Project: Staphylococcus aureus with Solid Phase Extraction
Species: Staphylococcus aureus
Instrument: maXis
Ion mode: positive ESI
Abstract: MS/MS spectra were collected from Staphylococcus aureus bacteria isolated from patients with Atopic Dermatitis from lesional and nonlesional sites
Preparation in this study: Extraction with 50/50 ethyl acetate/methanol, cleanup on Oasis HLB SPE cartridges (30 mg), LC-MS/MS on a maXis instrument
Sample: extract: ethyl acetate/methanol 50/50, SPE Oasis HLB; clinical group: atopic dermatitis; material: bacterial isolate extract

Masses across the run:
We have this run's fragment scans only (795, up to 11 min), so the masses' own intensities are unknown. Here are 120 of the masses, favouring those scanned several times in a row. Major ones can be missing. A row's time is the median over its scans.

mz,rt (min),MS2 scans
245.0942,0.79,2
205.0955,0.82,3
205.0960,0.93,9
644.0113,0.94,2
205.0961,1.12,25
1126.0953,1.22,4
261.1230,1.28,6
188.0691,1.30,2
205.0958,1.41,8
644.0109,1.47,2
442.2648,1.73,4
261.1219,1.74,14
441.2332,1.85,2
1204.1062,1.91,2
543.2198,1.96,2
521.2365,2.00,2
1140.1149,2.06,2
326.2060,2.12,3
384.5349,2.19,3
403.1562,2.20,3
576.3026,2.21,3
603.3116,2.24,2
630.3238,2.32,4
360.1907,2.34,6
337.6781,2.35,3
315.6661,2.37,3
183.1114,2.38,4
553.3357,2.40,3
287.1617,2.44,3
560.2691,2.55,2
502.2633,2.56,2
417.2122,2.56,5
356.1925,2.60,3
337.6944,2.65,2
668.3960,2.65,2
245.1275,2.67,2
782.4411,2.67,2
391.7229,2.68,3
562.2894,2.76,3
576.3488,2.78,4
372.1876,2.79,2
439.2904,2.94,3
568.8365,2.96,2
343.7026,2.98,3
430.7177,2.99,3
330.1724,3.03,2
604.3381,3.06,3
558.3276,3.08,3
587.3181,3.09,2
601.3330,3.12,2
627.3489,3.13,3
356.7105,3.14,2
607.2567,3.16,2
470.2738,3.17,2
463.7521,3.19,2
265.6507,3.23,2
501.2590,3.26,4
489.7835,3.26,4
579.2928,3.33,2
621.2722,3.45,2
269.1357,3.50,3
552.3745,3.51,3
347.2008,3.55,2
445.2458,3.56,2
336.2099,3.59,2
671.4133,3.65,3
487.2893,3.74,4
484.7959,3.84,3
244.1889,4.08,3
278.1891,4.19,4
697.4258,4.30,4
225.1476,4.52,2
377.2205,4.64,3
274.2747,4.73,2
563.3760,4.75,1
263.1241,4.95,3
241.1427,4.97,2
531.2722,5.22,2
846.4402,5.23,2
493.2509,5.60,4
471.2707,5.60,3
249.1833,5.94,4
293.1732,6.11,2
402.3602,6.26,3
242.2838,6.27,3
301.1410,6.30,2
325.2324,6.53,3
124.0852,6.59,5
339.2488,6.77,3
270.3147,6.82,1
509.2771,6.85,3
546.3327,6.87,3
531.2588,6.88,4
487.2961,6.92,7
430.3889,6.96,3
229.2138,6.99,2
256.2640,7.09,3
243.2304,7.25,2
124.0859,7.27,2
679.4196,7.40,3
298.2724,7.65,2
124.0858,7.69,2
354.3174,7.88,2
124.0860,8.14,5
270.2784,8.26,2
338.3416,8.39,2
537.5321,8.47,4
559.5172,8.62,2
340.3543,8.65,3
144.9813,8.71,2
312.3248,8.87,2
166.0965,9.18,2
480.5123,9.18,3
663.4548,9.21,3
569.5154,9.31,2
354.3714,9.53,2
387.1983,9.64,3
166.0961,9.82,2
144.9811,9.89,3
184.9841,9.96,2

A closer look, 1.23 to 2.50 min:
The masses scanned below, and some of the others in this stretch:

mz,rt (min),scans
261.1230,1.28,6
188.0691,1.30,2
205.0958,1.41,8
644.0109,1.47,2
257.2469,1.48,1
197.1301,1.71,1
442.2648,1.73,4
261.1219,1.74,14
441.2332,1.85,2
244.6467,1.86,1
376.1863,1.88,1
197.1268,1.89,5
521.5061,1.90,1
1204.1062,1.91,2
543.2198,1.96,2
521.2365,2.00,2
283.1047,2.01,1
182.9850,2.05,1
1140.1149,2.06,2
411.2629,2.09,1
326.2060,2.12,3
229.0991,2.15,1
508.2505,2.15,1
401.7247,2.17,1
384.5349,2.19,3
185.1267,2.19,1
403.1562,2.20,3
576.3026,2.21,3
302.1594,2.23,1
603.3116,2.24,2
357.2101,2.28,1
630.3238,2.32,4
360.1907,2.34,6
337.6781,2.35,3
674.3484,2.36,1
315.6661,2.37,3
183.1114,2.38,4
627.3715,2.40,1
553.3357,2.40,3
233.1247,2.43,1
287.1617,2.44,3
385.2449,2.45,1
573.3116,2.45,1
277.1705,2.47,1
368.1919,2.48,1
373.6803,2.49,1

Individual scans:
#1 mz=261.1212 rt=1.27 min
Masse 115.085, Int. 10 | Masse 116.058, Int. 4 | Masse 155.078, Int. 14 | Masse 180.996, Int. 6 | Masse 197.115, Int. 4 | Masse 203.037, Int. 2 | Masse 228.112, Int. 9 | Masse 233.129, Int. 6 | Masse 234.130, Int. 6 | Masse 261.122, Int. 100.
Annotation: Composition C14H17N2O3+; not identified further. A better scan would help confirm this.

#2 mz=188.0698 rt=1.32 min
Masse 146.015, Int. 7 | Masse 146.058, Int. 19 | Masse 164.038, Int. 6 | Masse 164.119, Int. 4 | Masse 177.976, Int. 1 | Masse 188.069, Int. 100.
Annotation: Tentative composition C11H10NO2+. Estimated probability 0.71.
Fragment ions: 146.058 = C9H8NO+ loss of C2H2O | 188.069 = precursor

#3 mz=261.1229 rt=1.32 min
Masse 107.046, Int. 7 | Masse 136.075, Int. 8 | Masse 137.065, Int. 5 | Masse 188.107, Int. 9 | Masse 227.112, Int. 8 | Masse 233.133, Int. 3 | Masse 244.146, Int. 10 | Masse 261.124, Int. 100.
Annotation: Composition C14H17N2O3+; not identified further.

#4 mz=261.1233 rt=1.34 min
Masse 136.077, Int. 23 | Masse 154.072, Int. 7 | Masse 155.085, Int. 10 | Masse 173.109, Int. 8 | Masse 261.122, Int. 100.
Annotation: Composition C14H17N2O3+; not identified further.

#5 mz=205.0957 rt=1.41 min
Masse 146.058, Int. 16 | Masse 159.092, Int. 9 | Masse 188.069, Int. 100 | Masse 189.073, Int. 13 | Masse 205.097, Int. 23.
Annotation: Likely Tryptophan, NC(Cc1c[nH]c2ccccc12)C(=O)O (C11H12N2O2, [M+H]+). Estimated probability 0.83. Class: Indoles and derivatives.
Fragment ions: 146.058 = C9H8NO+ loss of C2H5NO | 159.092 = C10H11N2+ tryptophan immonium | 188.069 = C11H10NO2+ loss of NH3 | 205.097 = precursor
Chance of each structure for C11H12N2O2 [M+H]+: Tryptophan, NC(Cc1c[nH]c2ccccc12)C(=O)O (83%) | not listed (17%)

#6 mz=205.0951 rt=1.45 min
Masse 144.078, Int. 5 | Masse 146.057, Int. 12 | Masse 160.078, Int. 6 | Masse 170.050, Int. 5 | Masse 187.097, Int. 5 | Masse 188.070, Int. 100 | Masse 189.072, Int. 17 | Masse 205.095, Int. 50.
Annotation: Likely Tryptophan, NC(Cc1c[nH]c2ccccc12)C(=O)O (C11H12N2O2, [M+H]+). Estimated probability 0.72. Class: Indoles and derivatives. A better scan would help confirm this.
Fragment ions: 188.070 = C11H10NO2+ loss of NH3 | 205.095 = precursor
Chance of each structure for C11H12N2O2 [M+H]+: Tryptophan, NC(Cc1c[nH]c2ccccc12)C(=O)O (72%) | not listed (28%)

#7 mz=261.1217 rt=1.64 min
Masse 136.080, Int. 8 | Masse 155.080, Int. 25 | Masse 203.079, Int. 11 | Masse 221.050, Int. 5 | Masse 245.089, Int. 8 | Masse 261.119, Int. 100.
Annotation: Tentative composition C14H17N2O3+. Estimated probability 0.54.
Fragment ions: 155.080 = C7H11N2O2+ loss of C7H6O | 203.079 = C11H11N2O2+ loss of C3H6O | 245.089 = C13H13N2O3+ loss of CH4 | 261.119 = precursor
Chance of each structure for C14H16N2O3 [M+H]+: cyclo(tyrosyl-prolyl), O=C1NC(Cc2ccc(O)cc2)C(=O)N2CCCC12 (36%) | not listed (64%)

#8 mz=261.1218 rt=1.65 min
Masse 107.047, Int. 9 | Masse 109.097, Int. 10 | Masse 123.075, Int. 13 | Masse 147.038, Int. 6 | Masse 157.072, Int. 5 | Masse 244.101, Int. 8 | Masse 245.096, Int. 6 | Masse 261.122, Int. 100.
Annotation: Composition C14H17N2O3+; not identified further. A better scan would help confirm this.

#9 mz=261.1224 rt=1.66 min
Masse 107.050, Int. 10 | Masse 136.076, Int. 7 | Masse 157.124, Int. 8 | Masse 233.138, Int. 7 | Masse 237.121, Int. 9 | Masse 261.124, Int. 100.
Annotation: Tentatively cyclo(tyrosyl-prolyl), O=C1NC(Cc2ccc(O)cc2)C(=O)N2CCCC12 or a related isomer (C14H16N2O3, [M+H]+).

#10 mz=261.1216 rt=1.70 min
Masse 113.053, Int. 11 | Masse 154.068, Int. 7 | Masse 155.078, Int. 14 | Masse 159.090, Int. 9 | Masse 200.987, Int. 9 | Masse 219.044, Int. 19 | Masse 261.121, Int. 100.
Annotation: Tentative composition C14H17N2O3+. A better scan would help confirm this.

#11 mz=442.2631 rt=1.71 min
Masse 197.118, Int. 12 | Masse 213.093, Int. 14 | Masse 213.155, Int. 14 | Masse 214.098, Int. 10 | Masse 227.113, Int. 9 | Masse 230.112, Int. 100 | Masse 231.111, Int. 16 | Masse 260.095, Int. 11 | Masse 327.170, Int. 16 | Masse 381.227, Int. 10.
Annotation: Ion C20H36N5O6+, likely [M+H]+ of C20H35N5O6; structure open. A better scan would help confirm this. Estimated probability 0.75.
Fragment ions: 197.118 = C11H17O3+ | 214.098 = C12H12N3O+ | 227.113 = C9H15N4O3+ | 230.112 = C9H16N3O4+ | 231.111 = C13H15N2O2+ | 260.095 = C8H14N5O5+ loss of C12H22O | 327.170 = C19H23N2O3+
Chance of each structure for C20H35N5O6 [M+H]+: CCC(C)C(N)C(=O)NC(C(=O)N1CCCC1C(=O)NC(CC(N)=O)C(=O)O)C(C)C (in silico) (8%) | CC(C)CC(N)C(=O)NC(C(=O)N1CCCC1C(=O)NC(CC(N)=O)C(=O)O)C(C)C (in silico) (4%) | not listed (88%)

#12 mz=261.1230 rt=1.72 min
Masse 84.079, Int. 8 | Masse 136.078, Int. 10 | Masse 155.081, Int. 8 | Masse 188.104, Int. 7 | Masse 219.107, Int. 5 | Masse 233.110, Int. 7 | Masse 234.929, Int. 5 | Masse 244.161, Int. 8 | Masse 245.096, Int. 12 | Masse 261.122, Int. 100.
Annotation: Composition C14H17N2O3+; not identified further. A better scan would help confirm this.

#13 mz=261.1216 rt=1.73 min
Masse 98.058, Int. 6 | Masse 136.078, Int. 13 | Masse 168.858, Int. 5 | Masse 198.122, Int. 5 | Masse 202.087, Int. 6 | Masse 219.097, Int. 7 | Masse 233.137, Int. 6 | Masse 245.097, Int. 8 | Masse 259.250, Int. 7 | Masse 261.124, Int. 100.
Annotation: Composition C14H17N2O3+; not identified further. A better scan would help confirm this.

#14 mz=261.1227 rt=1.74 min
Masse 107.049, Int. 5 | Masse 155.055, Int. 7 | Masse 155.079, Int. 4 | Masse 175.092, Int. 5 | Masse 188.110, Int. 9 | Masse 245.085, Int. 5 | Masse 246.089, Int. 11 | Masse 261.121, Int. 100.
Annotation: Composition C14H17N2O3+; not identified further. A better scan would help confirm this.

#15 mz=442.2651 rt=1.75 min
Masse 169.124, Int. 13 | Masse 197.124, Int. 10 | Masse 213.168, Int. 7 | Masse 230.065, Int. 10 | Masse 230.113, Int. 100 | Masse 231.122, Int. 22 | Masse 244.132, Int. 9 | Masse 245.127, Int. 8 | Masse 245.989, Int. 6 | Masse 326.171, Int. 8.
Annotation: Ion C20H36N5O6+, likely [M+H]+ of C20H35N5O6; structure open. A better scan would help confirm this. Estimated probability 0.91.
Fragment ions: 197.124 = C5H17N4O4+ | 213.168 = C10H21N4O+ | 230.113 = C9H16N3O4+ | 326.171 = C15H24N3O5+ loss of C5H12N2O
Chance of each structure for C20H35N5O6 [M+H]+: CCC(C)C(N)C(=O)NC(C(=O)N1CCCC1C(=O)NC(CC(N)=O)C(=O)O)C(C)C (in silico) (7%) | CC(C)CC(N)C(=O)NC(C(=O)N1CCCC1C(=O)NC(CC(N)=O)C(=O)O)C(C)C (in silico) (3%) | not listed (90%)

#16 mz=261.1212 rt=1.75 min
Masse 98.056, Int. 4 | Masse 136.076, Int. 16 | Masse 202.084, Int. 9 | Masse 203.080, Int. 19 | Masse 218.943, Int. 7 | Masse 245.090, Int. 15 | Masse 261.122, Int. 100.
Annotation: Tentative composition C14H17N2O3+. A better scan would help confirm this. Estimated probability 0.88.
Fragment ions: 136.076 = C8H10NO+ loss of C6H7NO2 | 202.084 = C12H12NO2+ loss of C2H5NO | 203.080 = C11H11N2O2+ loss of C3H6O | 245.090 = C13H13N2O3+ loss of CH4 | 261.122 = precursor
Chance of each structure for C14H16N2O3 [M+H]+: cyclo(tyrosyl-prolyl), O=C1NC(Cc2ccc(O)cc2)C(=O)N2CCCC12 (30%) | not listed (70%)

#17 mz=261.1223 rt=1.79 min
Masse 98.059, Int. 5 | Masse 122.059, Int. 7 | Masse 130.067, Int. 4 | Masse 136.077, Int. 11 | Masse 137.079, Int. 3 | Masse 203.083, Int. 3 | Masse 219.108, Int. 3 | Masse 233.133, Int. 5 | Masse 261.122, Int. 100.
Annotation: Tentative composition C14H17N2O3+.

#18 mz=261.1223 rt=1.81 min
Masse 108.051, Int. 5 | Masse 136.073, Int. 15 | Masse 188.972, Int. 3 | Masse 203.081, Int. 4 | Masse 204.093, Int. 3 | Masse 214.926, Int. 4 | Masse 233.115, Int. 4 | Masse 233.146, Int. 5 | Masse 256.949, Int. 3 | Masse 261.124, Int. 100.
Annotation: Composition C14H17N2O3+; not identified further. A better scan would help confirm this.

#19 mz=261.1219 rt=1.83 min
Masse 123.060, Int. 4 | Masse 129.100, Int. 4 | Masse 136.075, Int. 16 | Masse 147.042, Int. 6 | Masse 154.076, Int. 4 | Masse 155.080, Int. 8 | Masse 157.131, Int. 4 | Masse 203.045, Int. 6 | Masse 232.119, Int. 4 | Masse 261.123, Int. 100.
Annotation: Tentatively cyclo(tyrosyl-prolyl), O=C1NC(Cc2ccc(O)cc2)C(=O)N2CCCC12 or a related isomer (C14H16N2O3, [M+H]+). Estimated probability 0.60. Class: Carboxylic acids and derivatives.
Fragment ions: 136.075 = C8H10NO+ loss of C6H7NO2 | 147.042 = C9H7O2+ loss of C5H10N2O | 155.080 = C7H11N2O2+ loss of C7H6O | 203.045 = C10H7N2O3+ loss of C4H10 | 261.123 = precursor
Chance of each structure for C14H16N2O3 [M+H]+: cyclo(tyrosyl-prolyl), O=C1NC(Cc2ccc(O)cc2)C(=O)N2CCCC12 (39%) | not listed (61%)

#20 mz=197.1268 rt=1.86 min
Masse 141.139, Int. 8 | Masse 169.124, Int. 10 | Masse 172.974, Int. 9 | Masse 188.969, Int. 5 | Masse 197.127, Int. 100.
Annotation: Tentative composition C10H17N2O2+. A better scan would help confirm this.

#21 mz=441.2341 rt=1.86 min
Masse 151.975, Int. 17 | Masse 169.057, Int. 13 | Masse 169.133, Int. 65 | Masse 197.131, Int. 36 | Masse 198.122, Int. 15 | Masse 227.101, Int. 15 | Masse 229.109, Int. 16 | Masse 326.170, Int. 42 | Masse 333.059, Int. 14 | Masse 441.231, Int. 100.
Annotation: Ion C20H33N4O7+, likely [M+H]+ of C20H32N4O7; structure open. A better scan would help confirm this. Estimated probability 0.87.
Fragment ions: 169.133 = C9H17N2O+ | 197.131 = C15H17+ | 198.122 = C9H16N3O2+ | 227.101 = C10H15N2O4+ | 326.170 = C15H24N3O5+ loss of C5H9NO2 | 441.231 = precursor

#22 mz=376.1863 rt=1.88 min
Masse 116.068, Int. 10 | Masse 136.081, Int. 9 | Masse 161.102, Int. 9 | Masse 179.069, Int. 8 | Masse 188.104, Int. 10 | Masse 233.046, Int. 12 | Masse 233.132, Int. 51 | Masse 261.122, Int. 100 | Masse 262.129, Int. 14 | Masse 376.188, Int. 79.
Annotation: Ion C19H26N3O5+, likely [M+H]+ of C19H25N3O5; structure open. Estimated probability 0.92.
Fragment ions: 179.069 = C10H11O3+ loss of C9H15N3O2 | 233.046 = C12H9O5+ loss of C7H17N3 | 233.132 = C18H17+ | 261.122 = C14H17N2O3+ loss of C5H9NO2 | 376.188 = precursor
Chance of each structure for C19H25N3O5 [M+H]+: Pro-Tyr-Pro, O=C(NC(Cc1ccc(O)cc1)C(=O)N1CCCC1C(=O)O)C1CCCN1 (10%) | not listed (90%)

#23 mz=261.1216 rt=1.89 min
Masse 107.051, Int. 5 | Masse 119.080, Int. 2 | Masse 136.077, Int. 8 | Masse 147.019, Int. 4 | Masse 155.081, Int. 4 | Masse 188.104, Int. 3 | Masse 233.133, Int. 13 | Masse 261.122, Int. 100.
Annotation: Composition C14H17N2O3+; not identified further. Estimated probability 1.00. Class: Carboxylic acids and derivatives.
Fragment ions: 119.080 = C4H11N2O2+ loss of C10H6O | 136.077 = C8H10NO+ loss of C6H7NO2 | 155.081 = C7H11N2O2+ loss of C7H6O | 188.104 = C12H14NO+ loss of C2H3NO2 | 261.122 = precursor

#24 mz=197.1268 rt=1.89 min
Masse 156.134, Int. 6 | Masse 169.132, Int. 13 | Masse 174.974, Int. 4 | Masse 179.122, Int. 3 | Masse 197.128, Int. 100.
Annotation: Ion C10H17N2O2+, likely [M+H]+ of C10H16N2O2; structure open. A better scan would help confirm this. Estimated probability 0.81.
Fragment ions: 169.132 = C9H17N2O+ loss of CO | 197.128 = precursor

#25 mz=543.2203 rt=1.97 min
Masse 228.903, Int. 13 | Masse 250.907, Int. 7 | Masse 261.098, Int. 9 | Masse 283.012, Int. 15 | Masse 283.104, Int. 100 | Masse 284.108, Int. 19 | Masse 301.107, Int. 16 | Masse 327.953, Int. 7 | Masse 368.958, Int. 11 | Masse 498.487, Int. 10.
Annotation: Composition C28H32N4NaO6+; not identified further. A better scan would help confirm this. Estimated probability 0.96.

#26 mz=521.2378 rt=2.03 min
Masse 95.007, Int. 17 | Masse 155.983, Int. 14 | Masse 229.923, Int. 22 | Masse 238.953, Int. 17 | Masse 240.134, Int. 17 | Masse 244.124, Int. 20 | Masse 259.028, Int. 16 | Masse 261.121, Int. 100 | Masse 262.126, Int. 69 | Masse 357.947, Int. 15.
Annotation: Composition C28H33N4O6+; not identified further. A better scan would help confirm this. Estimated probability 0.98.
Fragment ions: 240.134 = C11H18N3O3+ | 262.126 = C11H20NO6+

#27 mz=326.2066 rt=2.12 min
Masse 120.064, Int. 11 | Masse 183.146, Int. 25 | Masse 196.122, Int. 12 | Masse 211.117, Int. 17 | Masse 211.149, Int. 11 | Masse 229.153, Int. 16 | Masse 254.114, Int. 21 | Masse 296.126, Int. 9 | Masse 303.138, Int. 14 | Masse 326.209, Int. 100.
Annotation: Tentative composition C16H28N3O4+. A better scan would help confirm this.

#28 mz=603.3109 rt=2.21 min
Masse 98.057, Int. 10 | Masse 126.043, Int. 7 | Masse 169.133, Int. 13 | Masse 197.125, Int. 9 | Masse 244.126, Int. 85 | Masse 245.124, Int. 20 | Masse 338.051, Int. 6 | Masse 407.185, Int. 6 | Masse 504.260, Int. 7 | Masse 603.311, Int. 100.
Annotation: Tentatively CC(C)C(N)C(=O)N1CCCC1C(=O)NC(Cc1ccc(O)cc1)C(=O)N1CCCC1C(=O)NC(CCC(N)=O)C(=O)O or a related isomer (C29H42N6O8, [M+H]+). Estimated probability 0.61. Class: Polypeptides. A better scan would help confirm this.
Fragment ions: 169.133 = C9H17N2O+ | 197.125 = C5H17N4O4+ | 245.124 = C9H17N4O4+ | 603.311 = precursor

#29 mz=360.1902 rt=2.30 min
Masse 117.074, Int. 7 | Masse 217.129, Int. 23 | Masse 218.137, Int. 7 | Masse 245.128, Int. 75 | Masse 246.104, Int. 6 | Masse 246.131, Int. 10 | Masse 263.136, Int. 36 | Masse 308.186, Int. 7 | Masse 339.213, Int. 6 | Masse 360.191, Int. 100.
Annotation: Tentatively Pro-Phe-Pro, O=C(NC(Cc1ccccc1)C(=O)N1CCCC1C(=O)O)C1CCCN1 or a related isomer (C19H25N3O4, [M+H]+). Estimated probability 0.67. Class: Polypeptides.
Fragment ions: 218.137 = C10H20NO4+ loss of C9H6N2 | 245.128 = C14H17N2O2+ loss of C5H9NO2 | 246.104 = C16H12N3+ | 263.136 = C14H19N2O3+ loss of C5H7NO | 360.191 = precursor

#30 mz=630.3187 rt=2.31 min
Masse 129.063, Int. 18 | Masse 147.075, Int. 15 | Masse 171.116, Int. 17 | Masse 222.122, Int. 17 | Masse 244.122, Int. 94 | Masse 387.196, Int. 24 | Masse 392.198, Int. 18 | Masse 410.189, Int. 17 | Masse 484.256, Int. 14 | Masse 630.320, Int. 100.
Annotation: Ion C30H44N7O8+, likely [M+H]+ of C30H43N7O8; structure open. A better scan would help confirm this. Estimated probability 0.77.
Fragment ions: 147.075 = C5H11N2O3+ | 171.116 = C13H15+ | 222.122 = C11H16N3O2+ | 244.122 = C5H18N5O6+ | 484.256 = C25H34N5O5+ loss of C5H10N2O3 | 630.320 = precursor
Chance of each structure for C30H43N7O8 [M+H]+: NCCCCC(NC(=O)C1CCC(=O)N1)C(=O)NC(Cc1ccccc1)C(=O)N1CCCC1C(=O)NC(CCC(N)=O)C(=O)O (in silico) (16%) | not listed (84%)

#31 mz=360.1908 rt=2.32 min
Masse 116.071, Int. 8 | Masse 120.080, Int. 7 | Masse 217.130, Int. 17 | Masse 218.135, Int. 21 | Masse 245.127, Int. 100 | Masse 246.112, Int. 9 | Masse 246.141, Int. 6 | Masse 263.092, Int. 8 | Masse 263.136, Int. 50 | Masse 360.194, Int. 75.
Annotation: Tentatively Pro-Phe-Pro, O=C(NC(Cc1ccccc1)C(=O)N1CCCC1C(=O)O)C1CCCN1 or a related isomer (C19H25N3O4, [M+H]+). Estimated probability 0.68. Class: Polypeptides.
Fragment ions: 116.071 = C5H10NO2+ | 120.080 = C8H10N+ | 245.127 = C14H17N2O2+ loss of C5H9NO2 | 246.112 = C14H16NO3+ loss of C5H10N2O | 263.136 = C14H19N2O3+ loss of C5H7NO | 360.194 = precursor

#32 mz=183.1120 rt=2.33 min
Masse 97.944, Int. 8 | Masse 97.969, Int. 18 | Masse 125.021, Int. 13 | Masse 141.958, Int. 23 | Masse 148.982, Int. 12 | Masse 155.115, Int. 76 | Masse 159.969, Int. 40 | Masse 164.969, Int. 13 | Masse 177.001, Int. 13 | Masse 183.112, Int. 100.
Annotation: Composition C9H15N2O2+; not identified further. A better scan would help confirm this.

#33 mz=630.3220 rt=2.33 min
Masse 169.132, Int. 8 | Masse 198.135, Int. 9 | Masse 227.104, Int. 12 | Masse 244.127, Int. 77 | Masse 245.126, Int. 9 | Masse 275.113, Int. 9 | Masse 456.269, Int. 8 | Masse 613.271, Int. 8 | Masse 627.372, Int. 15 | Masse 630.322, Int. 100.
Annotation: Ion C30H44N7O8+, likely [M+H]+ of C30H43N7O8; structure open. A better scan would help confirm this. Estimated probability 0.81.
Fragment ions: 198.135 = C8H16N5O+ | 245.126 = C14H17N2O2+ | 630.322 = precursor
Chance of each structure for C30H43N7O8 [M+H]+: NCCCCC(NC(=O)C1CCC(=O)N1)C(=O)NC(Cc1ccccc1)C(=O)N1CCCC1C(=O)NC(CCC(N)=O)C(=O)O (in silico) (15%) | not listed (85%)

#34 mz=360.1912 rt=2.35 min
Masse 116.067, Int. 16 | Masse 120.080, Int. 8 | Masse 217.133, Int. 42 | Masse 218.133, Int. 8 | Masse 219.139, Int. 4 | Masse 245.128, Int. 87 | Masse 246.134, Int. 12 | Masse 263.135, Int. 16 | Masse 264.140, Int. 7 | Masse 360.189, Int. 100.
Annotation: [M+H]+ of C19H25N3O4; probably Pro-Phe-Pro, O=C(NC(Cc1ccccc1)C(=O)N1CCCC1C(=O)O)C1CCCN1 or a near isomer. Estimated probability 0.70. Class: Polypeptides.
Fragment ions: 120.080 = C8H10N+ | 217.133 = C13H17N2O+ loss of C6H9NO3 | 245.128 = C14H17N2O2+ loss of C5H9NO2 | 360.189 = precursor

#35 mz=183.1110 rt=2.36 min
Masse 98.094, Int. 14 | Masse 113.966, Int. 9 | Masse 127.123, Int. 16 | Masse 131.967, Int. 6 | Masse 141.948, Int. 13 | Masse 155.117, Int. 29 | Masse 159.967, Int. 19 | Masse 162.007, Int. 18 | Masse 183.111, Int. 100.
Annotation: Composition C9H15N2O2+; not identified further. A better scan would help confirm this.

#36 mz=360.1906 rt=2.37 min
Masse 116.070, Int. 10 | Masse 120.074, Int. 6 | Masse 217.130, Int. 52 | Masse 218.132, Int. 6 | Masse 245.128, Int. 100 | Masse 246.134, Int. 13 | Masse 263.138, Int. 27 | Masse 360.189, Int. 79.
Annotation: Tentatively Pro-Phe-Pro, O=C(NC(Cc1ccccc1)C(=O)N1CCCC1C(=O)O)C1CCCN1 or a related isomer (C19H25N3O4, [M+H]+). Estimated probability 0.70. Class: Polypeptides.
Fragment ions: 116.070 = C5H10NO2+ | 245.128 = C14H17N2O2+ loss of C5H9NO2 | 263.138 = C14H19N2O3+ loss of C5H7NO | 360.189 = precursor

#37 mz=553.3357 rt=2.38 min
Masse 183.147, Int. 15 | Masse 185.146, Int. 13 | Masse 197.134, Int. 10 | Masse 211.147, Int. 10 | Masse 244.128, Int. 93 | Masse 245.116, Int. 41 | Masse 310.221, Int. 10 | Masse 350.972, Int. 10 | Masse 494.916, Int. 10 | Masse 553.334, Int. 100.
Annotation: Tentative composition C26H45N6O7+. A better scan would help confirm this. Estimated probability 0.71.
Fragment ions: 211.147 = C16H19+ | 244.128 = C10H18N3O4+ | 553.334 = precursor
Chance of each structure for C26H44N6O7 [M+H]+: CC(C)CC(N)C(=O)N1CCCC1C(=O)NC(C(=O)N1CCCC1C(=O)NC(CCC(N)=O)C(=O)O)C(C)C (24%) | not listed (76%)

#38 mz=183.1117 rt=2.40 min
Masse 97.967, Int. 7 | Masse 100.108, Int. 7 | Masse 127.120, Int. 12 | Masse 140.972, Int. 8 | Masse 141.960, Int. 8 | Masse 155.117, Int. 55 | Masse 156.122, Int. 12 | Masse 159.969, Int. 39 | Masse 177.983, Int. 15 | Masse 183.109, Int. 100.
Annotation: Neutral losses: CO to 155.117. No confident formula. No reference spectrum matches.

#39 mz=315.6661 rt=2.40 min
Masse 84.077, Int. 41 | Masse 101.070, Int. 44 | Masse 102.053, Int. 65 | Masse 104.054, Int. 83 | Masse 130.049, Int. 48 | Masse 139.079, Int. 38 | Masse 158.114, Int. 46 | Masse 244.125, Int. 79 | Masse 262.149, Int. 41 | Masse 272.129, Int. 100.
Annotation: By mass alone: 102.053 C4H8NO2+, 101.070 C4H9N2O+. No confident formula. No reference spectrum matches.

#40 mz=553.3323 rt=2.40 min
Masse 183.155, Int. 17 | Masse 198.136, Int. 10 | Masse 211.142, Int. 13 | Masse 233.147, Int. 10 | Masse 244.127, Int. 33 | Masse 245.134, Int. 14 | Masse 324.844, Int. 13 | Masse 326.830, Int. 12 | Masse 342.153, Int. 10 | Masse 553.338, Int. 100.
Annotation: Ion C26H45N6O7+, likely [M+H]+ of C26H44N6O7; structure open. A better scan would help confirm this. Estimated probability 0.70.
Fragment ions: 233.147 = C10H21N2O4+ | 244.127 = C10H18N3O4+ | 342.153 = C16H24NO7+ | 553.338 = precursor
Chance of each structure for C26H44N6O7 [M+H]+: CC(C)CC(N)C(=O)N1CCCC1C(=O)NC(C(=O)N1CCCC1C(=O)NC(CCC(N)=O)C(=O)O)C(C)C (24%) | not listed (76%)

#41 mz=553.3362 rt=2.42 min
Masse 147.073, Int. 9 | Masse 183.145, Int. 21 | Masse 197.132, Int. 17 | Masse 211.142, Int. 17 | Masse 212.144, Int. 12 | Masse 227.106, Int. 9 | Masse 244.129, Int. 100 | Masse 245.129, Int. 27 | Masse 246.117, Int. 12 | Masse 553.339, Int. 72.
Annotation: Ion C26H45N6O7+, likely [M+H]+ of C26H44N6O7; structure open. Estimated probability 0.91.
Fragment ions: 197.132 = C15H17+ | 211.142 = C11H19N2O2+ | 212.144 = C15H18N+ | 227.106 = C15H15O2+ | 244.129 = C10H18N3O4+ | 245.129 = C14H17N2O2+ | 246.117 = C8H16N5O4+
Chance of each structure for C26H44N6O7 [M+H]+: CC(C)CC(N)C(=O)N1CCCC1C(=O)NC(C(=O)N1CCCC1C(=O)NC(CCC(N)=O)C(=O)O)C(C)C (53%) | CCC(C)C(N)C(=O)N1CCCC1C(=O)NC(C(=O)N1CCCC1C(=O)NC(CCC(N)=O)C(=O)O)C(C)C (in silico) (7%) | not listed (40%)

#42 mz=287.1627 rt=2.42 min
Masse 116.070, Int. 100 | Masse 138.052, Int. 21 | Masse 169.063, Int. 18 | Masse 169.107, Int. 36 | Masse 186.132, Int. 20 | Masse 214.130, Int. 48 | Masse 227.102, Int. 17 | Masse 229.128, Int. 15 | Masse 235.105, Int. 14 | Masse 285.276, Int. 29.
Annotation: Tentative composition C13H23N2O5+. A better scan would help confirm this. Estimated probability 0.67.
Fragment ions: 116.070 = C5H10NO2+ loss of C8H13NO3 | 169.063 = C12H9O+ | 227.102 = C10H15N2O4+ loss of C3H8O | 235.105 = C12H15N2O3+

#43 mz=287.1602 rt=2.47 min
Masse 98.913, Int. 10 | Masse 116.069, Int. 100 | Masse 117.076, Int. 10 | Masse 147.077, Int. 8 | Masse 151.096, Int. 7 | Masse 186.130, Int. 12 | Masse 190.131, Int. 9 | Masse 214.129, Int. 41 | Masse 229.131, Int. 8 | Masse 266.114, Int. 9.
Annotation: Ion C13H23N2O5+, likely [M+H]+ of C13H22N2O5; structure open. A better scan would help confirm this. Estimated probability 0.73.
Fragment ions: 116.069 = C5H10NO2+ loss of C8H13NO3 | 147.077 = C5H11N2O3+ loss of C8H12O2 | 151.096 = C6H15O4+ loss of C7H8N2O

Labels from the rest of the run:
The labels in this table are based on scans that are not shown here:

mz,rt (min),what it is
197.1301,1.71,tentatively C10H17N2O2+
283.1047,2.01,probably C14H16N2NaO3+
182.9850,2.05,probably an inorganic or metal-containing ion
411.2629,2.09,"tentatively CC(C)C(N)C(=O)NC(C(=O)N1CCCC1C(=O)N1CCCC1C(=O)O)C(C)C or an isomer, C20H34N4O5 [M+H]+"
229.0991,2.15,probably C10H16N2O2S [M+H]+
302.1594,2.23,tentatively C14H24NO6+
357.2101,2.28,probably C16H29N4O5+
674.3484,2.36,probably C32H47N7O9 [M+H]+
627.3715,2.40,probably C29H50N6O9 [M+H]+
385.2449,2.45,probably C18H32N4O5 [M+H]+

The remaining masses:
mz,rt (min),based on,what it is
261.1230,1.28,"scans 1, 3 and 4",probably C14H17N2O3+
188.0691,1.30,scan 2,tentatively C11H10NO2+
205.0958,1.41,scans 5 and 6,"likely Tryptophan, C11H12N2O2 [M+H]+"
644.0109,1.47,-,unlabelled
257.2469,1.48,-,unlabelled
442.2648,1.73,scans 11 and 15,probably C20H35N5O6 [M+H]+
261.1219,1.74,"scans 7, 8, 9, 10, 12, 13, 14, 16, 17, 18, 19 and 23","tentatively cyclo(tyrosyl-prolyl) or an isomer, C14H16N2O3 [M+H]+"
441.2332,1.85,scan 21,probably C20H32N4O7 [M+H]+
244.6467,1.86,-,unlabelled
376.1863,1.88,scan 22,probably C19H25N3O5 [M+H]+
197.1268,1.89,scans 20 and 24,probably C10H16N2O2 [M+H]+
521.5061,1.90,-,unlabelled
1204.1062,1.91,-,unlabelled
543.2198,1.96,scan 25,probably C28H32N4NaO6+
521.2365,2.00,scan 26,probably C28H33N4O6+
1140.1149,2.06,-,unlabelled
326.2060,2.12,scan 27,tentatively C16H28N3O4+
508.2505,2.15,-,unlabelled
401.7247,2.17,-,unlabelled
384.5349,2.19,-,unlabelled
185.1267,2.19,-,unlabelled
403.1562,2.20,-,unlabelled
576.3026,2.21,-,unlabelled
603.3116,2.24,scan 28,"tentatively CC(C)C(N)C(=O)N1CCCC1C(=O)NC(Cc1ccc(O)cc1)C(=O)N1CCCC1C(=O)NC(CCC(N)=O)C(=O)O or an isomer, C29H42N6O8 [M+H]+"
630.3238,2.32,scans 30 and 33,probably C30H43N7O8 [M+H]+
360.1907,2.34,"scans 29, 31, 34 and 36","likely Pro-Phe-Pro or an isomer, C19H25N3O4 [M+H]+"
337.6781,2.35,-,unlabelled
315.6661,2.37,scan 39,unlabelled
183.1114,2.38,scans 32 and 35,probably C9H15N2O2+
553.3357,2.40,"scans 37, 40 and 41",probably C26H44N6O7 [M+H]+
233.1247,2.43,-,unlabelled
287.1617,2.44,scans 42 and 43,probably C13H22N2O5 [M+H]+
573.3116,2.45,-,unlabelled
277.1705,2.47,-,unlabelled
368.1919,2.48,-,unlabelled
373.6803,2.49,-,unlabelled